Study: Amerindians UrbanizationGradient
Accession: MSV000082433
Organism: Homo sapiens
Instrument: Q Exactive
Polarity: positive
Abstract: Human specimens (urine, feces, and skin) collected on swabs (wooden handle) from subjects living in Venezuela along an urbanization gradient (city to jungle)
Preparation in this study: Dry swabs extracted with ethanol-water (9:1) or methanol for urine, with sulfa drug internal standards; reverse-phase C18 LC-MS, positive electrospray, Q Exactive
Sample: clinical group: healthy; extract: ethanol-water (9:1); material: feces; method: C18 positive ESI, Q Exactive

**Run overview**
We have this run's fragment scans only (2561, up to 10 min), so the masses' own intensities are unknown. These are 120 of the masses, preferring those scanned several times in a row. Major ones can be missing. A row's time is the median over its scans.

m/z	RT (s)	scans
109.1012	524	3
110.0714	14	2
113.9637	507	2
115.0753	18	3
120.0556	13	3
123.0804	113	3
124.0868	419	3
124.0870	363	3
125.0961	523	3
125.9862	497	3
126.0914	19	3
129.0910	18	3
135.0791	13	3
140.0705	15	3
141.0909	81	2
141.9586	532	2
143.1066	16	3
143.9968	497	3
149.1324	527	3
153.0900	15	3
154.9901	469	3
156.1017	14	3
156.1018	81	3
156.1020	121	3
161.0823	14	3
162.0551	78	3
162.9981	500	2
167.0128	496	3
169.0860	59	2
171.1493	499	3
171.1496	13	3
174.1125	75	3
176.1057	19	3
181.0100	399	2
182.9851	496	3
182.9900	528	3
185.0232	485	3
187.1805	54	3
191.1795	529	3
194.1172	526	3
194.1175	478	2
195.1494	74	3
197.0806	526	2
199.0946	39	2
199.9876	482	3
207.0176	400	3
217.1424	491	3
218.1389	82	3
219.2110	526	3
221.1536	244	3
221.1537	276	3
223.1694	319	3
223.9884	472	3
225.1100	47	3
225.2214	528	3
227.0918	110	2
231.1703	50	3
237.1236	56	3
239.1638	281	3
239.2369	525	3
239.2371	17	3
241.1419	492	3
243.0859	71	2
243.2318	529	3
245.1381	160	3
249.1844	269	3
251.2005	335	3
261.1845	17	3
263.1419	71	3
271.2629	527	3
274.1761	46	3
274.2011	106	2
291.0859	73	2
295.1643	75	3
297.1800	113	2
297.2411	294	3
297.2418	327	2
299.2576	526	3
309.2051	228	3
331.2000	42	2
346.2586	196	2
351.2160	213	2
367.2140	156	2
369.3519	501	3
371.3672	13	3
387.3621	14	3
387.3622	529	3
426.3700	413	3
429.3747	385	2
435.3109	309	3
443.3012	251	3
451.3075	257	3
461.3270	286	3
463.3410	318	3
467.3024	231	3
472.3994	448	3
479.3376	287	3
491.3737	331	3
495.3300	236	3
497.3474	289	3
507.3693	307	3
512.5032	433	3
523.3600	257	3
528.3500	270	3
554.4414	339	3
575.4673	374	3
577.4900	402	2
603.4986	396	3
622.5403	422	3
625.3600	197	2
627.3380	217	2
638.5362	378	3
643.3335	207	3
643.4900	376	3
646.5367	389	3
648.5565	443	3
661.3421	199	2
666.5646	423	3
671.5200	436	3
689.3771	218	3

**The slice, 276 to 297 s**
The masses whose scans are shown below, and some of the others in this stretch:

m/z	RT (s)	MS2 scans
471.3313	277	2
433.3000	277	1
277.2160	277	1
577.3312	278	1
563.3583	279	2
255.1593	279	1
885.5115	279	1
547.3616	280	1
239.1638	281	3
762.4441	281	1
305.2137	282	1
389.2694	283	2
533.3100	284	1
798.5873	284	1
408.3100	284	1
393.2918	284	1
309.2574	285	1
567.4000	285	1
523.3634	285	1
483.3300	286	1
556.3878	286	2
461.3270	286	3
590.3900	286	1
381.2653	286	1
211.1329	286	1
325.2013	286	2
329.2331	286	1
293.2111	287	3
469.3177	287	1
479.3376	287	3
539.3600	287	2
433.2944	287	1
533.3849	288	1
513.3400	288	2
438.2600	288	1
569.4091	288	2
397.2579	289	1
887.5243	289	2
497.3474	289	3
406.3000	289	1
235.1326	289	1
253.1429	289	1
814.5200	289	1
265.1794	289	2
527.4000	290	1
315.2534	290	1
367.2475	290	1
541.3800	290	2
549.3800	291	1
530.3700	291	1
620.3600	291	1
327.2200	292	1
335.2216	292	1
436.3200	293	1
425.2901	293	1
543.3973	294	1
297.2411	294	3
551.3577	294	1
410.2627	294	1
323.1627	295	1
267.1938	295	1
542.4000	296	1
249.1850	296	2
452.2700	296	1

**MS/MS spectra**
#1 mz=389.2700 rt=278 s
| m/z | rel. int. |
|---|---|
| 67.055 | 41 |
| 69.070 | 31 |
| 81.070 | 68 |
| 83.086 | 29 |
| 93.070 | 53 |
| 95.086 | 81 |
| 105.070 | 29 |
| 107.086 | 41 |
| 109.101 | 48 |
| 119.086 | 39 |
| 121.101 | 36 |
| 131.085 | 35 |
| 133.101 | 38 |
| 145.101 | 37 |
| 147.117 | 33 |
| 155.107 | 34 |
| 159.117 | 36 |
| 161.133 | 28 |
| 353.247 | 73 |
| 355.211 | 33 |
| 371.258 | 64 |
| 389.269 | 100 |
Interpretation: Level 3: related to the [M+H-2H2O]+ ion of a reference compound, CC1CCC2(CO)C(C(=O)O)=CCCC2C1(C)CCC(CO)CCO, with +C4H6O (+70.0419 Da). Ion formula C24H37O4+. The scaffold is a hypothesis.
Annotated peaks:
389.269 C24H37O4+ precursor
371.258 C24H35O3+
353.247 C24H33O2+
161.133 C12H17+
159.117 C12H15+
155.107 C9H15O2+
147.117 C11H15+
145.101 C11H13+
131.085 C10H11+
119.086 C9H11+
109.101 C8H13+
107.086 C8H11+
105.070 C8H9+
95.086 C7H11+
93.070 C7H9+
81.070 C6H9+
69.070 C5H9+
67.055 C5H7+

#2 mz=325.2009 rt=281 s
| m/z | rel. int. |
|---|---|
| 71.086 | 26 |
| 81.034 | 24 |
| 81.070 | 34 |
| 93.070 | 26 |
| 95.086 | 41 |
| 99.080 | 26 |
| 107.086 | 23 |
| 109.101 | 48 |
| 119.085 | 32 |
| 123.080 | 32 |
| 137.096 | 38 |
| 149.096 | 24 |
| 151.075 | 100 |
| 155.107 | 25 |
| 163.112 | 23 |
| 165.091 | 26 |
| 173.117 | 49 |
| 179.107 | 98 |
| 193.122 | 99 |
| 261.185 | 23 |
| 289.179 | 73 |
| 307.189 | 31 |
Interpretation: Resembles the [M+H-2H2O]+ spectrum of FA 18:2;O3 (m/z 293.2111); the precursor differs by +O2. That gives C18H29O5+. The scaffold is a hypothesis.
Annotated peaks:
307.189 C18H27O4+
289.179 C18H25O3+
261.185 C17H25O2+
193.122 C12H17O2+
179.107 C11H15O2+
165.091 C10H13O2+
163.112 C11H15O+
155.107 C9H15O2+
151.075 C9H11O2+
149.096 C10H13O+
137.096 C9H13O+
123.080 C8H11O+
119.085 C9H11+
109.101 C8H13+
107.086 C8H11+
95.086 C7H11+
93.070 C7H9+
81.070 C6H9+

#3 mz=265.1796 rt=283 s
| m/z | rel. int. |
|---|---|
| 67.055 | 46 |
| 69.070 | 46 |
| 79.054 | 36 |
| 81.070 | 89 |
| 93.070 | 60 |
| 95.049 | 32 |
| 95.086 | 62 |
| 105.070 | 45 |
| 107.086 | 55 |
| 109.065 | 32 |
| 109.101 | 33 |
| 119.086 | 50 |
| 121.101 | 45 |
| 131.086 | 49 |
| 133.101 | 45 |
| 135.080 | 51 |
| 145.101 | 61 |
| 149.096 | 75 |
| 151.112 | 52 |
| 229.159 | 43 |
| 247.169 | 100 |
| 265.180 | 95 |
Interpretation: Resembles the [M+H-2H2O]+ spectrum of FA 18:2;O3 (m/z 293.2111); the precursor differs by -C2H4. That gives C16H25O3+. The link is tentative.
Annotated peaks:
265.180 C16H25O3+ precursor
247.169 C16H23O2+
229.159 C16H21O+
151.112 C10H15O+
149.096 C10H13O+
145.101 C11H13+
135.080 C9H11O+
131.086 C10H11+
119.086 C9H11+
109.101 C8H13+
109.065 C7H9O+
107.086 C8H11+
105.070 C8H9+
95.086 C7H11+
95.049 C6H7O+
93.070 C7H9+
81.070 C6H9+
79.054 C6H7+
69.070 C5H9+
67.055 C5H7+

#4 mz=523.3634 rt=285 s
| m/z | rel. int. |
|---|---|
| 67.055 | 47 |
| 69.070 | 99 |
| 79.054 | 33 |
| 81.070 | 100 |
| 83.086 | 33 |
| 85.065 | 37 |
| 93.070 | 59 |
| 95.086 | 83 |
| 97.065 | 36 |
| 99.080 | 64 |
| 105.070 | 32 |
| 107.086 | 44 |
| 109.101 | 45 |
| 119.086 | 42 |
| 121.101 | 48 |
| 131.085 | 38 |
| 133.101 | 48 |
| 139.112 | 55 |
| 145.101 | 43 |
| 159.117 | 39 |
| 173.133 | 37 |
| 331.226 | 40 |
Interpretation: Best ion formula, uncertain: C30H51O7+. Another ion of the same compound would help confirm this.
Annotated peaks:
331.226 C21H31O3+
173.133 C13H17+
159.117 C12H15+
145.101 C11H13+
139.112 C9H15O+
131.085 C10H11+
119.086 C9H11+
109.101 C8H13+
107.086 C8H11+
105.070 C8H9+
99.080 C6H11O+
97.065 C6H9O+
95.086 C7H11+
93.070 C7H9+
85.065 C5H9O+
83.086 C6H11+
81.070 C6H9+
79.054 C6H7+
69.070 C5H9+
67.055 C5H7+

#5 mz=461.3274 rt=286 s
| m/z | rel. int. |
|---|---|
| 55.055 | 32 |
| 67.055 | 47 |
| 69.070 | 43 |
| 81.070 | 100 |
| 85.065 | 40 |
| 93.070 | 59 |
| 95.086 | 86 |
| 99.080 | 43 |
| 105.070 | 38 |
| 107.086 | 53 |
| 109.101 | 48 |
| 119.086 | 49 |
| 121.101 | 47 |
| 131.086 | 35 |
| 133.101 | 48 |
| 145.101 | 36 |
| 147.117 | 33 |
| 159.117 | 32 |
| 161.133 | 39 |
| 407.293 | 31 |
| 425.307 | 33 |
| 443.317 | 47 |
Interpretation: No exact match. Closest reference: alisol A 24-acetate, CC(=O)OC(C(O)CC(C)C1=C2CC(O)C3C4(C)CCC(=O)C(C)(C)C4CCC3(C)C2(C)CC1)C(C)(C)O ([M+H-H2O]+ 515.3731), shifted by -54.0470 (-C4H6). That gives C28H45O5+. The scaffold is a hypothesis.
Annotated peaks:
161.133 C12H17+
159.117 C12H15+
147.117 C11H15+
145.101 C11H13+
131.086 C10H11+
119.086 C9H11+
109.101 C8H13+
107.086 C8H11+
105.070 C8H9+
95.086 C7H11+
93.070 C7H9+
81.070 C6H9+
69.070 C5H9+
67.055 C5H7+
55.055 C4H7+

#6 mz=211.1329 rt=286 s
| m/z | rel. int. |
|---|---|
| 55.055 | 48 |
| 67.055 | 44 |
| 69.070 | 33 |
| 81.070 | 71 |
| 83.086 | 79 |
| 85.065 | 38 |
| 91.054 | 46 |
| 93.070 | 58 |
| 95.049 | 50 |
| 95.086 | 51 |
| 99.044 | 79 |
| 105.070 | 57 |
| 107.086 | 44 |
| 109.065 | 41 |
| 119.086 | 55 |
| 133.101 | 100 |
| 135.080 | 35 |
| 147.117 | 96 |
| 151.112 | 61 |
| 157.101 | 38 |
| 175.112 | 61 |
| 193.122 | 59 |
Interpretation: Composition C12H19O3+; not identified further.
Annotated peaks:
193.122 C12H17O2+
175.112 C12H15O+
157.101 C12H13+
151.112 C10H15O+
147.117 C11H15+
135.080 C9H11O+
119.086 C9H11+
109.065 C7H9O+
107.086 C8H11+
105.070 C8H9+
99.044 C5H7O2+
95.086 C7H11+
95.049 C6H7O+
93.070 C7H9+
91.054 C7H7+
85.065 C5H9O+
83.086 C6H11+
81.070 C6H9+
69.070 C5H9+
67.055 C5H7+
55.055 C4H7+

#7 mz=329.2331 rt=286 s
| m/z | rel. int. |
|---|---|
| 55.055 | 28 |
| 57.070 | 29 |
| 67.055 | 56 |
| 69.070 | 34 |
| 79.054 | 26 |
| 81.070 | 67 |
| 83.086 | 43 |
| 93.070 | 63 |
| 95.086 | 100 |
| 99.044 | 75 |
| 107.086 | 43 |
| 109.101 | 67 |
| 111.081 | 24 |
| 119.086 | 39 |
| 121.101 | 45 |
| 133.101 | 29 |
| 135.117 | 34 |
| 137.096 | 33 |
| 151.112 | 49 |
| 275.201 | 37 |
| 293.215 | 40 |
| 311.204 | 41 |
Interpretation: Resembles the [M+H]+ spectrum of FA 18:1;O2 (m/z 315.2530); the precursor differs by +O -H2. Ion C18H33O5+, neutral C18H32O5. Likely change: CH2 oxidized to a carbonyl. Treat the relationship as a lead only.
Annotated peaks:
275.201 C18H27O2+
151.112 C10H15O+
137.096 C9H13O+
119.086 C9H11+
111.081 C7H11O+
109.101 C8H13+
107.086 C8H11+
99.044 C5H7O2+
95.086 C7H11+
93.070 C7H9+
83.086 C6H11+
81.070 C6H9+
79.054 C6H7+
69.070 C5H9+
67.055 C5H7+
57.070 C4H9+
55.055 C4H7+

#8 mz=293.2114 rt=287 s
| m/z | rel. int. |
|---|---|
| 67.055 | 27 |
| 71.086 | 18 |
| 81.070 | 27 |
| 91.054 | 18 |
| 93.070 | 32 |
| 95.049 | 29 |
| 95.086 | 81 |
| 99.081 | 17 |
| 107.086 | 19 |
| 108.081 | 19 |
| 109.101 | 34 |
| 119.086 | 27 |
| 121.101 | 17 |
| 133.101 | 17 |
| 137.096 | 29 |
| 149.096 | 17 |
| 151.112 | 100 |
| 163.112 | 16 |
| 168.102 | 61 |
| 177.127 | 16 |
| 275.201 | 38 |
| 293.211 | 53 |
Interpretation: Composition C18H29O3+; not identified further. Likely class: Fatty Acyls.
Annotated peaks:
293.211 C18H29O3+ precursor
275.201 C18H27O2+
177.127 C12H17O+
163.112 C11H15O+
151.112 C10H15O+
149.096 C10H13O+
137.096 C9H13O+
119.086 C9H11+
109.101 C8H13+
107.086 C8H11+
99.081 C6H11O+
95.086 C7H11+
95.049 C6H7O+
93.070 C7H9+
91.054 C7H7+
81.070 C6H9+
71.086 C5H11+
67.055 C5H7+

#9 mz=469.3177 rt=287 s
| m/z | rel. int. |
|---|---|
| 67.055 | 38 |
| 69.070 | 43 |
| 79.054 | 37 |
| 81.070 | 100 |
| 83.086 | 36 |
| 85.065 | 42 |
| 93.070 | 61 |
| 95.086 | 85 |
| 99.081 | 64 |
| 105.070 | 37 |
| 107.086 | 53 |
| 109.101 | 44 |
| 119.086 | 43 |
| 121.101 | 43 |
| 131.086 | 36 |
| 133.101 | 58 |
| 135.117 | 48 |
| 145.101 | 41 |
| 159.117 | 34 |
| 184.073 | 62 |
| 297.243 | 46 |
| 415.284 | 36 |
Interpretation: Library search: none. Tentative formulas, best first: C26H45O7+, score 0.27. Losses from the precursor: 3 H2O to 415.284. Small ions: 159.117 C12H15+, 145.101 C11H13+, 131.086 C10H11+, 119.086 C9H11+, 109.101 C8H13+, 107.086 C8H11+, 105.070 C8H9+, 95.086 C7H11+, 93.070 C7H9+, 83.086 C6H11+, 81.070 C6H9+, 79.054 C6H7+, 69.070 C5H9+, 67.055 C5H7+.

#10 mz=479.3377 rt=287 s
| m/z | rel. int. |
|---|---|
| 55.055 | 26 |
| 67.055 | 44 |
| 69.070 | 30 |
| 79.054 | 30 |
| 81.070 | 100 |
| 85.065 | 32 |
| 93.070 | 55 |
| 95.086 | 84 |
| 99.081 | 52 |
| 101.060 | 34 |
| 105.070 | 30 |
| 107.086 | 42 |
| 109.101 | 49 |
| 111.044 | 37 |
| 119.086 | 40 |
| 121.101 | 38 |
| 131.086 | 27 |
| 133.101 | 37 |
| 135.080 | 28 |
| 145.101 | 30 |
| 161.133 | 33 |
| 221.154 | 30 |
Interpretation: C28H47O6+; most likely C28H46O6 as [M+H]+. No structure assigned.
Annotated peaks:
221.154 C14H21O2+
161.133 C12H17+
145.101 C11H13+
135.080 C9H11O+
131.086 C10H11+
119.086 C9H11+
111.044 C6H7O2+
109.101 C8H13+
107.086 C8H11+
105.070 C8H9+
101.060 C5H9O2+
99.081 C6H11O+
95.086 C7H11+
93.070 C7H9+
85.065 C5H9O+
81.070 C6H9+
79.054 C6H7+
69.070 C5H9+
67.055 C5H7+
55.055 C4H7+

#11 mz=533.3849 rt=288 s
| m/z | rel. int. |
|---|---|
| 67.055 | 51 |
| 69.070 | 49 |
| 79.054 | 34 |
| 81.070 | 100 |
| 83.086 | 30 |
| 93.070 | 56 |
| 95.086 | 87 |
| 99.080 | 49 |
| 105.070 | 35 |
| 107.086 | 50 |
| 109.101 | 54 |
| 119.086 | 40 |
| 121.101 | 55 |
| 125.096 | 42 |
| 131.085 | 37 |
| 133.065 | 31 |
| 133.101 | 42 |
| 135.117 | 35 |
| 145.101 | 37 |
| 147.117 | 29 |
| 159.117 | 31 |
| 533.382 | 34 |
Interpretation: Composition C32H53O6+; not identified further.
Annotated peaks:
533.382 C32H53O6+ precursor
159.117 C12H15+
147.117 C11H15+
145.101 C11H13+
133.065 C9H9O+
131.085 C10H11+
125.096 C8H13O+
119.086 C9H11+
109.101 C8H13+
107.086 C8H11+
105.070 C8H9+
99.080 C6H11O+
95.086 C7H11+
93.070 C7H9+
83.086 C6H11+
81.070 C6H9+
79.054 C6H7+
69.070 C5H9+
67.055 C5H7+

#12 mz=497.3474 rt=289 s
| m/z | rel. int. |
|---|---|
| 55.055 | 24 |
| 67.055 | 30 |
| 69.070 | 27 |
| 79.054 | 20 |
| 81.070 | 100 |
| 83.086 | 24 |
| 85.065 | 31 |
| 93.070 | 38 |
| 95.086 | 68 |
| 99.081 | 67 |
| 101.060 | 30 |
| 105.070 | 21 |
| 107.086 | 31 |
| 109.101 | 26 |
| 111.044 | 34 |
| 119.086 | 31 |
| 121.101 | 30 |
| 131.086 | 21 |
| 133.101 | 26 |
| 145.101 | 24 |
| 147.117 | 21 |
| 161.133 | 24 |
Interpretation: Best ion formula, uncertain: C28H49O7+. Another ion of the same compound would help confirm this.
Annotated peaks:
161.133 C12H17+
147.117 C11H15+
145.101 C11H13+
131.086 C10H11+
119.086 C9H11+
111.044 C6H7O2+
109.101 C8H13+
107.086 C8H11+
105.070 C8H9+
101.060 C5H9O2+
99.081 C6H11O+
95.086 C7H11+
93.070 C7H9+
85.065 C5H9O+
83.086 C6H11+
81.070 C6H9+
79.054 C6H7+
69.070 C5H9+
67.055 C5H7+
55.055 C4H7+

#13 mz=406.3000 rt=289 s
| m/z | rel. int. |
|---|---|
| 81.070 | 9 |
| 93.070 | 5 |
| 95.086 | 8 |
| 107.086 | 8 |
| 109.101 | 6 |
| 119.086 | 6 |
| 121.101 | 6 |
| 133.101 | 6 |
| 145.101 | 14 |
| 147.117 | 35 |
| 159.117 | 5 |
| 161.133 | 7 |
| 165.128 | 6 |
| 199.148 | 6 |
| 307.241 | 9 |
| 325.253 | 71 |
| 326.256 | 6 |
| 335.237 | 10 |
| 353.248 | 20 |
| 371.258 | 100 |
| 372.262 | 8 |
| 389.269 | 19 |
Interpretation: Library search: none. No formula scored well. Small ions: 161.133 C12H17+, 159.117 C12H15+, 147.117 C11H15+, 145.101 C11H13+, 119.086 C9H11+, 109.101 C8H13+, 107.086 C8H11+, 95.086 C7H11+, 93.070 C7H9+, 81.070 C6H9+.

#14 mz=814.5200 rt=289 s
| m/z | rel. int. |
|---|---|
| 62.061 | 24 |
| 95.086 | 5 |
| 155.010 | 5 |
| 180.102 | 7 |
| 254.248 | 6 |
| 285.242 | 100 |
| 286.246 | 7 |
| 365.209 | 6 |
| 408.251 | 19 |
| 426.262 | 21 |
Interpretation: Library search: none. No formula scored well. Small ions: 95.086 C7H11+, 62.061 C2H8NO+.

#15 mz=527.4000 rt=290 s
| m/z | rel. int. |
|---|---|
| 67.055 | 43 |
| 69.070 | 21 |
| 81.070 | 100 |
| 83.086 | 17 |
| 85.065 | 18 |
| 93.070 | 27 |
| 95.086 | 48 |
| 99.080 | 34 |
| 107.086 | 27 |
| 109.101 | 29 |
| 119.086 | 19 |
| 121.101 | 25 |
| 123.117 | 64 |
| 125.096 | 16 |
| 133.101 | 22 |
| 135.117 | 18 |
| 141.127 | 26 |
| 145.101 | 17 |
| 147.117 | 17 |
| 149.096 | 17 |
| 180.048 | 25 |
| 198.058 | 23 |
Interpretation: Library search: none. Tentative formulas, best first: C36H51N2O+, score 0.14. Small ions: 147.117 C11H15+, 145.101 C11H13+, 123.117 C9H15+, 119.086 C9H11+, 109.101 C8H13+, 107.086 C8H11+, 95.086 C7H11+, 93.070 C7H9+, 83.086 C6H11+, 81.070 C6H9+, 69.070 C5H9+, 67.055 C5H7+.

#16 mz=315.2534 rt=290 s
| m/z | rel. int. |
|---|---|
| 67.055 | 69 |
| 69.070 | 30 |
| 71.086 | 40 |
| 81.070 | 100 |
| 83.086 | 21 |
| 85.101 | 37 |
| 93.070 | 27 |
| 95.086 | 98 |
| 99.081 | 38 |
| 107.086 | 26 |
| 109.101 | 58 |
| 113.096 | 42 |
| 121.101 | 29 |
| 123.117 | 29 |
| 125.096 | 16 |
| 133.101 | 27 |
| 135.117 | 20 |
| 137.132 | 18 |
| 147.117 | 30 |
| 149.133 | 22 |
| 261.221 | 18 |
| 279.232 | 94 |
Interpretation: C18H35O4+; most likely C18H34O4 as [M+H]+. No structure assigned. Likely class: Fatty Acyls.
Annotated peaks:
279.232 C18H31O2+
261.221 C18H29O+
149.133 C11H17+
147.117 C11H15+
137.132 C10H17+
125.096 C8H13O+
123.117 C9H15+
113.096 C7H13O+
109.101 C8H13+
107.086 C8H11+
99.081 C6H11O+
95.086 C7H11+
93.070 C7H9+
85.101 C6H13+
83.086 C6H11+
81.070 C6H9+
71.086 C5H11+
69.070 C5H9+
67.055 C5H7+

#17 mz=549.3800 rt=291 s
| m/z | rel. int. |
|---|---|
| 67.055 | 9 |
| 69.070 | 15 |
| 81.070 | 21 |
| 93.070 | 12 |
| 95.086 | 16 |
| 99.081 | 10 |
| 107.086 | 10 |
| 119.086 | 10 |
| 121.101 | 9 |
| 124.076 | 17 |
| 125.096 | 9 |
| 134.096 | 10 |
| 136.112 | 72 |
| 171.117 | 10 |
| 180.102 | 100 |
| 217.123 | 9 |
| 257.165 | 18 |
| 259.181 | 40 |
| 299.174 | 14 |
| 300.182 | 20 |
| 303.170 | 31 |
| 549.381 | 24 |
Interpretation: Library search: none. No formula scored well. Small ions: 171.117 C13H15+, 136.112 C9H14N+, 134.096 C9H12N+, 119.086 C9H11+, 107.086 C8H11+, 95.086 C7H11+, 93.070 C7H9+, 81.070 C6H9+, 69.070 C5H9+, 67.055 C5H7+.

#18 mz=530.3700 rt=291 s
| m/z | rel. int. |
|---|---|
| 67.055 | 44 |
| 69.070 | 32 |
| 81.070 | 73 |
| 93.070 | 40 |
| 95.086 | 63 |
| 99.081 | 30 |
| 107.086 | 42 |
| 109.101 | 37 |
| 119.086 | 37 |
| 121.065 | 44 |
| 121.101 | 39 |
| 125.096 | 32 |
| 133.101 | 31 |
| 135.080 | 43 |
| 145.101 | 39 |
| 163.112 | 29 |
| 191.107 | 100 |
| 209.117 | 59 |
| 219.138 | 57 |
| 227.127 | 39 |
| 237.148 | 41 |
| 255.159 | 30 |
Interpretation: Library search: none. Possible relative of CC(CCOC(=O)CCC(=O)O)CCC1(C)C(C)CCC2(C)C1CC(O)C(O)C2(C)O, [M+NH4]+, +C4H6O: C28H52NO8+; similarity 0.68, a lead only. Tentative formulas, best first: C28H52NO8+, score 0.29. Small ions: 145.101 C11H13+, 119.086 C9H11+, 109.101 C8H13+, 107.086 C8H11+, 95.086 C7H11+, 93.070 C7H9+, 81.070 C6H9+, 69.070 C5H9+, 67.055 C5H7+.

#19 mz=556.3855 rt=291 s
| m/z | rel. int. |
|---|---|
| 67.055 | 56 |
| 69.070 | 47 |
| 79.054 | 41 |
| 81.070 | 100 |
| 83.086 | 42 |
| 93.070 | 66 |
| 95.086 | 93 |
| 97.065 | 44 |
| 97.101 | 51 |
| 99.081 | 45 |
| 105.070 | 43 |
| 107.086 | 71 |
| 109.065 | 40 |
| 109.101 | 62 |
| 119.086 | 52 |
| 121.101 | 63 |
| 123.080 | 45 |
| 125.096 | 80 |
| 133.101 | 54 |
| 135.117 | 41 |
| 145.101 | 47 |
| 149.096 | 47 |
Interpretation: Best ion formula, uncertain: C30H54NO8+. A better scan would help confirm this.
Annotated peaks:
149.096 C10H13O+
145.101 C11H13+
125.096 C8H13O+
123.080 C8H11O+
119.086 C9H11+
109.101 C8H13+
109.065 C7H9O+
107.086 C8H11+
105.070 C8H9+
99.081 C6H11O+
97.101 C7H13+
97.065 C6H9O+
95.086 C7H11+
93.070 C7H9+
83.086 C6H11+
81.070 C6H9+
79.054 C6H7+
69.070 C5H9+
67.055 C5H7+

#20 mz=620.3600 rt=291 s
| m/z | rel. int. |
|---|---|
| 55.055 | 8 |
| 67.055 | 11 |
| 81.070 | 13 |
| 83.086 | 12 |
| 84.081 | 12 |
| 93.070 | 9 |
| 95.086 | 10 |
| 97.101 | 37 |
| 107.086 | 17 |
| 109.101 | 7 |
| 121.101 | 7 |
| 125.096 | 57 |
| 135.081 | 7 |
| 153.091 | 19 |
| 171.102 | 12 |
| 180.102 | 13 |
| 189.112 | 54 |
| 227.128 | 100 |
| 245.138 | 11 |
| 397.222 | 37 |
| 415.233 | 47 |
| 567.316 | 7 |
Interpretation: Best ion formula, uncertain: C30H54NO12+.
Annotated peaks:
567.316 C30H47O10+
415.233 C21H35O8+
397.222 C21H33O7+
245.138 C12H21O5+
227.128 C12H19O4+
189.112 C9H17O4+
180.102 C10H14NO2+
171.102 C9H15O3+
153.091 C9H13O2+
135.081 C9H11O+
125.096 C8H13O+
109.101 C8H13+
107.086 C8H11+
97.101 C7H13+
95.086 C7H11+
93.070 C7H9+
83.086 C6H11+
81.070 C6H9+
67.055 C5H7+
55.055 C4H7+

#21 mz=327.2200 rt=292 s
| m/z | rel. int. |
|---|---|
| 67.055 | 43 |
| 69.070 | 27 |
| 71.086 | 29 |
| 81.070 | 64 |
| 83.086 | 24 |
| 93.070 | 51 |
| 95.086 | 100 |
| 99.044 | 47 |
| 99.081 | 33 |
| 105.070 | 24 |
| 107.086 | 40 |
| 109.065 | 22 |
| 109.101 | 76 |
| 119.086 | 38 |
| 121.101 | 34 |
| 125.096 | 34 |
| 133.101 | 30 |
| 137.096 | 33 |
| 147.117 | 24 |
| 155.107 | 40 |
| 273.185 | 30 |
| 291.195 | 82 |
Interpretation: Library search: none. No formula scored well. Small ions: 147.117 C11H15+, 119.086 C9H11+, 109.101 C8H13+, 107.086 C8H11+, 105.070 C8H9+, 95.086 C7H11+, 93.070 C7H9+, 83.086 C6H11+, 81.070 C6H9+, 71.086 C5H11+, 69.070 C5H9+, 67.055 C5H7+.

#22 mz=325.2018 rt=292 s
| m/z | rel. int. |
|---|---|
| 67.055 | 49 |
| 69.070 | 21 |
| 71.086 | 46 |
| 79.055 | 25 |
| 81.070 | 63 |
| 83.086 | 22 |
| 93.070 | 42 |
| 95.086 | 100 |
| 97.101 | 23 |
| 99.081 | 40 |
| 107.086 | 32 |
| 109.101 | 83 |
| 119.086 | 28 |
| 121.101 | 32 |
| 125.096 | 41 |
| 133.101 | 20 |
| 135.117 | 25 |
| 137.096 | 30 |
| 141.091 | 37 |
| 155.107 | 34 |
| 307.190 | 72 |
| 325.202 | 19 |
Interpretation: Composition C18H29O5+; not identified further.
Annotated peaks:
325.202 C18H29O5+ precursor
307.190 C18H27O4+
155.107 C9H15O2+
141.091 C8H13O2+
137.096 C9H13O+
125.096 C8H13O+
119.086 C9H11+
109.101 C8H13+
107.086 C8H11+
99.081 C6H11O+
97.101 C7H13+
95.086 C7H11+
93.070 C7H9+
83.086 C6H11+
81.070 C6H9+
79.055 C6H7+
71.086 C5H11+
69.070 C5H9+
67.055 C5H7+

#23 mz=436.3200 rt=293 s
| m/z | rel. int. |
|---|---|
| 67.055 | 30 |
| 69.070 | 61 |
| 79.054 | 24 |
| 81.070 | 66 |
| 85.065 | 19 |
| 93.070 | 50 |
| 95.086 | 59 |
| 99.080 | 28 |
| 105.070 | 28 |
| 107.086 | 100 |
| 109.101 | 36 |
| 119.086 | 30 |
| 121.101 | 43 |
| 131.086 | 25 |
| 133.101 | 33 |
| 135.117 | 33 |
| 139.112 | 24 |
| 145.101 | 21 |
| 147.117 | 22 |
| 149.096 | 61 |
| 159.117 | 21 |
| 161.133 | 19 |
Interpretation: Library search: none. Tentative formulas, best first: C29H42NO2+, score 0.68. If C29H42NO2+: peaks explained: 161.133 C12H17+, 159.117 C12H15+, 149.096 C10H13O+, 147.117 C11H15+, 145.101 C11H13+, 139.112 C9H15O+, 131.086 C10H11+, 119.086 C9H11+, 109.101 C8H13+, 107.086 C8H11+, 105.070 C8H9+, 99.080 C6H11O+, 95.086 C7H11+, 93.070 C7H9+, 85.065 C5H9O+, 81.070 C6H9+, 79.054 C6H7+, 69.070 C5H9+, 67.055 C5H7+.

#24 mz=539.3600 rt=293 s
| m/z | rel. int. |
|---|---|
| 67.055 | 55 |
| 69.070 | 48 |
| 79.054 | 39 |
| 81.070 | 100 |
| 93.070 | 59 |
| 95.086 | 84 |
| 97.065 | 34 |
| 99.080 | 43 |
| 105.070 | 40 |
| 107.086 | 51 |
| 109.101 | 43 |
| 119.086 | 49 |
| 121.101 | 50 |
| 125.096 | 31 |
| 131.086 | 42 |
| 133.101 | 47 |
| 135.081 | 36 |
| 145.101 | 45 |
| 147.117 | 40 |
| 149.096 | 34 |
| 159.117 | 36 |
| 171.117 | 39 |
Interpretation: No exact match. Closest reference: Ecdysterone, CC(C)(O)CCC(O)C(C)(O)C1CCC2(O)C3=CC(=O)C4CC(O)C(O)CC4(C)C3CCC12C ([M+H]+ 481.3160), shifted by +58.0419 (+C3H6O). So [M+H]+ of C30H50O8. Treat the relationship as a lead only.
Annotated peaks:
171.117 C13H15+
159.117 C12H15+
149.096 C10H13O+
147.117 C11H15+
145.101 C11H13+
135.081 C9H11O+
131.086 C10H11+
125.096 C8H13O+
119.086 C9H11+
109.101 C8H13+
107.086 C8H11+
105.070 C8H9+
99.080 C6H11O+
97.065 C6H9O+
95.086 C7H11+
93.070 C7H9+
81.070 C6H9+
79.054 C6H7+
69.070 C5H9+
67.055 C5H7+

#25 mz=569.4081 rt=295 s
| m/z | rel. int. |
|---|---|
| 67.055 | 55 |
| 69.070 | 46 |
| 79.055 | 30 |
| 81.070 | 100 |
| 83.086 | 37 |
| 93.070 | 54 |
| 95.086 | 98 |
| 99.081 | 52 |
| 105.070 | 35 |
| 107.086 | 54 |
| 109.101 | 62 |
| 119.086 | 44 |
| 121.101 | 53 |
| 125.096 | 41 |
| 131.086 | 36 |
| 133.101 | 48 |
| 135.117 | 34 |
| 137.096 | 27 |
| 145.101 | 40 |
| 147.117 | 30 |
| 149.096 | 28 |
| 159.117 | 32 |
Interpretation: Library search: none. Tentative formulas, best first: C32H57O8+, score 0.10. Small ions: 159.117 C12H15+, 147.117 C11H15+, 145.101 C11H13+, 131.086 C10H11+, 119.086 C9H11+, 109.101 C8H13+, 107.086 C8H11+, 105.070 C8H9+, 95.086 C7H11+, 93.070 C7H9+, 83.086 C6H11+, 81.070 C6H9+, 79.055 C6H7+, 69.070 C5H9+, 67.055 C5H7+.

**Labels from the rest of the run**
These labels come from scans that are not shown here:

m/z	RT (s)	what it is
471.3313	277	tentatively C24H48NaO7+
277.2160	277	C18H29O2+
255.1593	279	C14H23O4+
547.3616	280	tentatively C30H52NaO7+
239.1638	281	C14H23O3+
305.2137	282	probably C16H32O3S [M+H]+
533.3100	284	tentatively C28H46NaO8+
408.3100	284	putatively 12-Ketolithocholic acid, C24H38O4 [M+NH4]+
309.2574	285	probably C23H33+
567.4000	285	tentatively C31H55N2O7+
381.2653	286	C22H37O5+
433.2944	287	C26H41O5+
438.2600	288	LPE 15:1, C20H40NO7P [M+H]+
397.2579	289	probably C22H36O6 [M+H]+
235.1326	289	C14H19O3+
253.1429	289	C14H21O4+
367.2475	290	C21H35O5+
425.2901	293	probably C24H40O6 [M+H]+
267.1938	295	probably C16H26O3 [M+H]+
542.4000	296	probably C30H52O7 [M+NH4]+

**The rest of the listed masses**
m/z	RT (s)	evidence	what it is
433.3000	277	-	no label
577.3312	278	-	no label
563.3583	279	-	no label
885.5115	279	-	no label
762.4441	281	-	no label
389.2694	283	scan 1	C24H37O4+
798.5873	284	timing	probably [2M+NH4]+ of the molecule that gives 408.3100 (putatively 12-Ketolithocholic acid)
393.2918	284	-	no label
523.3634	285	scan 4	tentatively C30H51O7+
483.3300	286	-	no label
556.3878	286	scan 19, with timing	probably [M+NH4]+ of the molecule that gives 539.3600 (C30H50O8)
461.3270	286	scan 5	C28H45O5+
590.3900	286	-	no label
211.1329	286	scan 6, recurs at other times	C12H19O3+ (perhaps background, or a peak's tail)
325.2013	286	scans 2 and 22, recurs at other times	C18H29O5+ (perhaps background, or a peak's tail)
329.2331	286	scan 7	probably C18H32O5 [M+H]+
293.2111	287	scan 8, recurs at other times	C18H29O3+ (perhaps background, or a peak's tail)
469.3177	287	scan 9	no label
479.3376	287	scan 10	probably C28H46O6 [M+H]+
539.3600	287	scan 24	probably C30H50O8 [M+H]+
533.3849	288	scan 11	C32H53O6+
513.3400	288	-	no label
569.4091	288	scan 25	no label
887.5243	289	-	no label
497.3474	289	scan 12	tentatively C28H49O7+
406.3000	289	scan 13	no label
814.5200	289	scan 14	no label
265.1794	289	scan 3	C16H25O3+
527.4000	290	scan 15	no label
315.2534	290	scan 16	probably C18H34O4 [M+H]+
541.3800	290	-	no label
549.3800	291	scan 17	no label
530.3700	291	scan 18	no label
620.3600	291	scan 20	tentatively C30H54NO12+
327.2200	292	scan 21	no label
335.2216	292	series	likely a PEG-type polymer or detergent, one of a series with steps of C2H4O
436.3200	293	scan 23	no label
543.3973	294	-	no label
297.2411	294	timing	probably [M+H-H2O]+ of the molecule that gives 315.2534 (C18H34O4)
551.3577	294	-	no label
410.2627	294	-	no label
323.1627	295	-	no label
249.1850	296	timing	probably [M+H-H2O]+ of the molecule that gives 267.1938 (C16H26O3)
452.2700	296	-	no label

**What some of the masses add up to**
- At 284 s, 2 masses probably come from one molecule, putatively 12-Ketolithocholic acid (C24H38O4): 408.3100 [M+NH4]+ and 798.5873 [2M+NH4]+.
- At 287 s, 2 masses probably come from one molecule, C30H50O8: 539.3600 [M+H]+ and 556.3878 [M+NH4]+.
- At 290 s, 2 masses probably come from one molecule, C18H34O4: 315.2534 [M+H]+ and 297.2411 [M+H-H2O]+.
- At 295 s, 2 masses probably come from one molecule, C16H26O3: 267.1938 [M+H]+ and 249.1850 [M+H-H2O]+.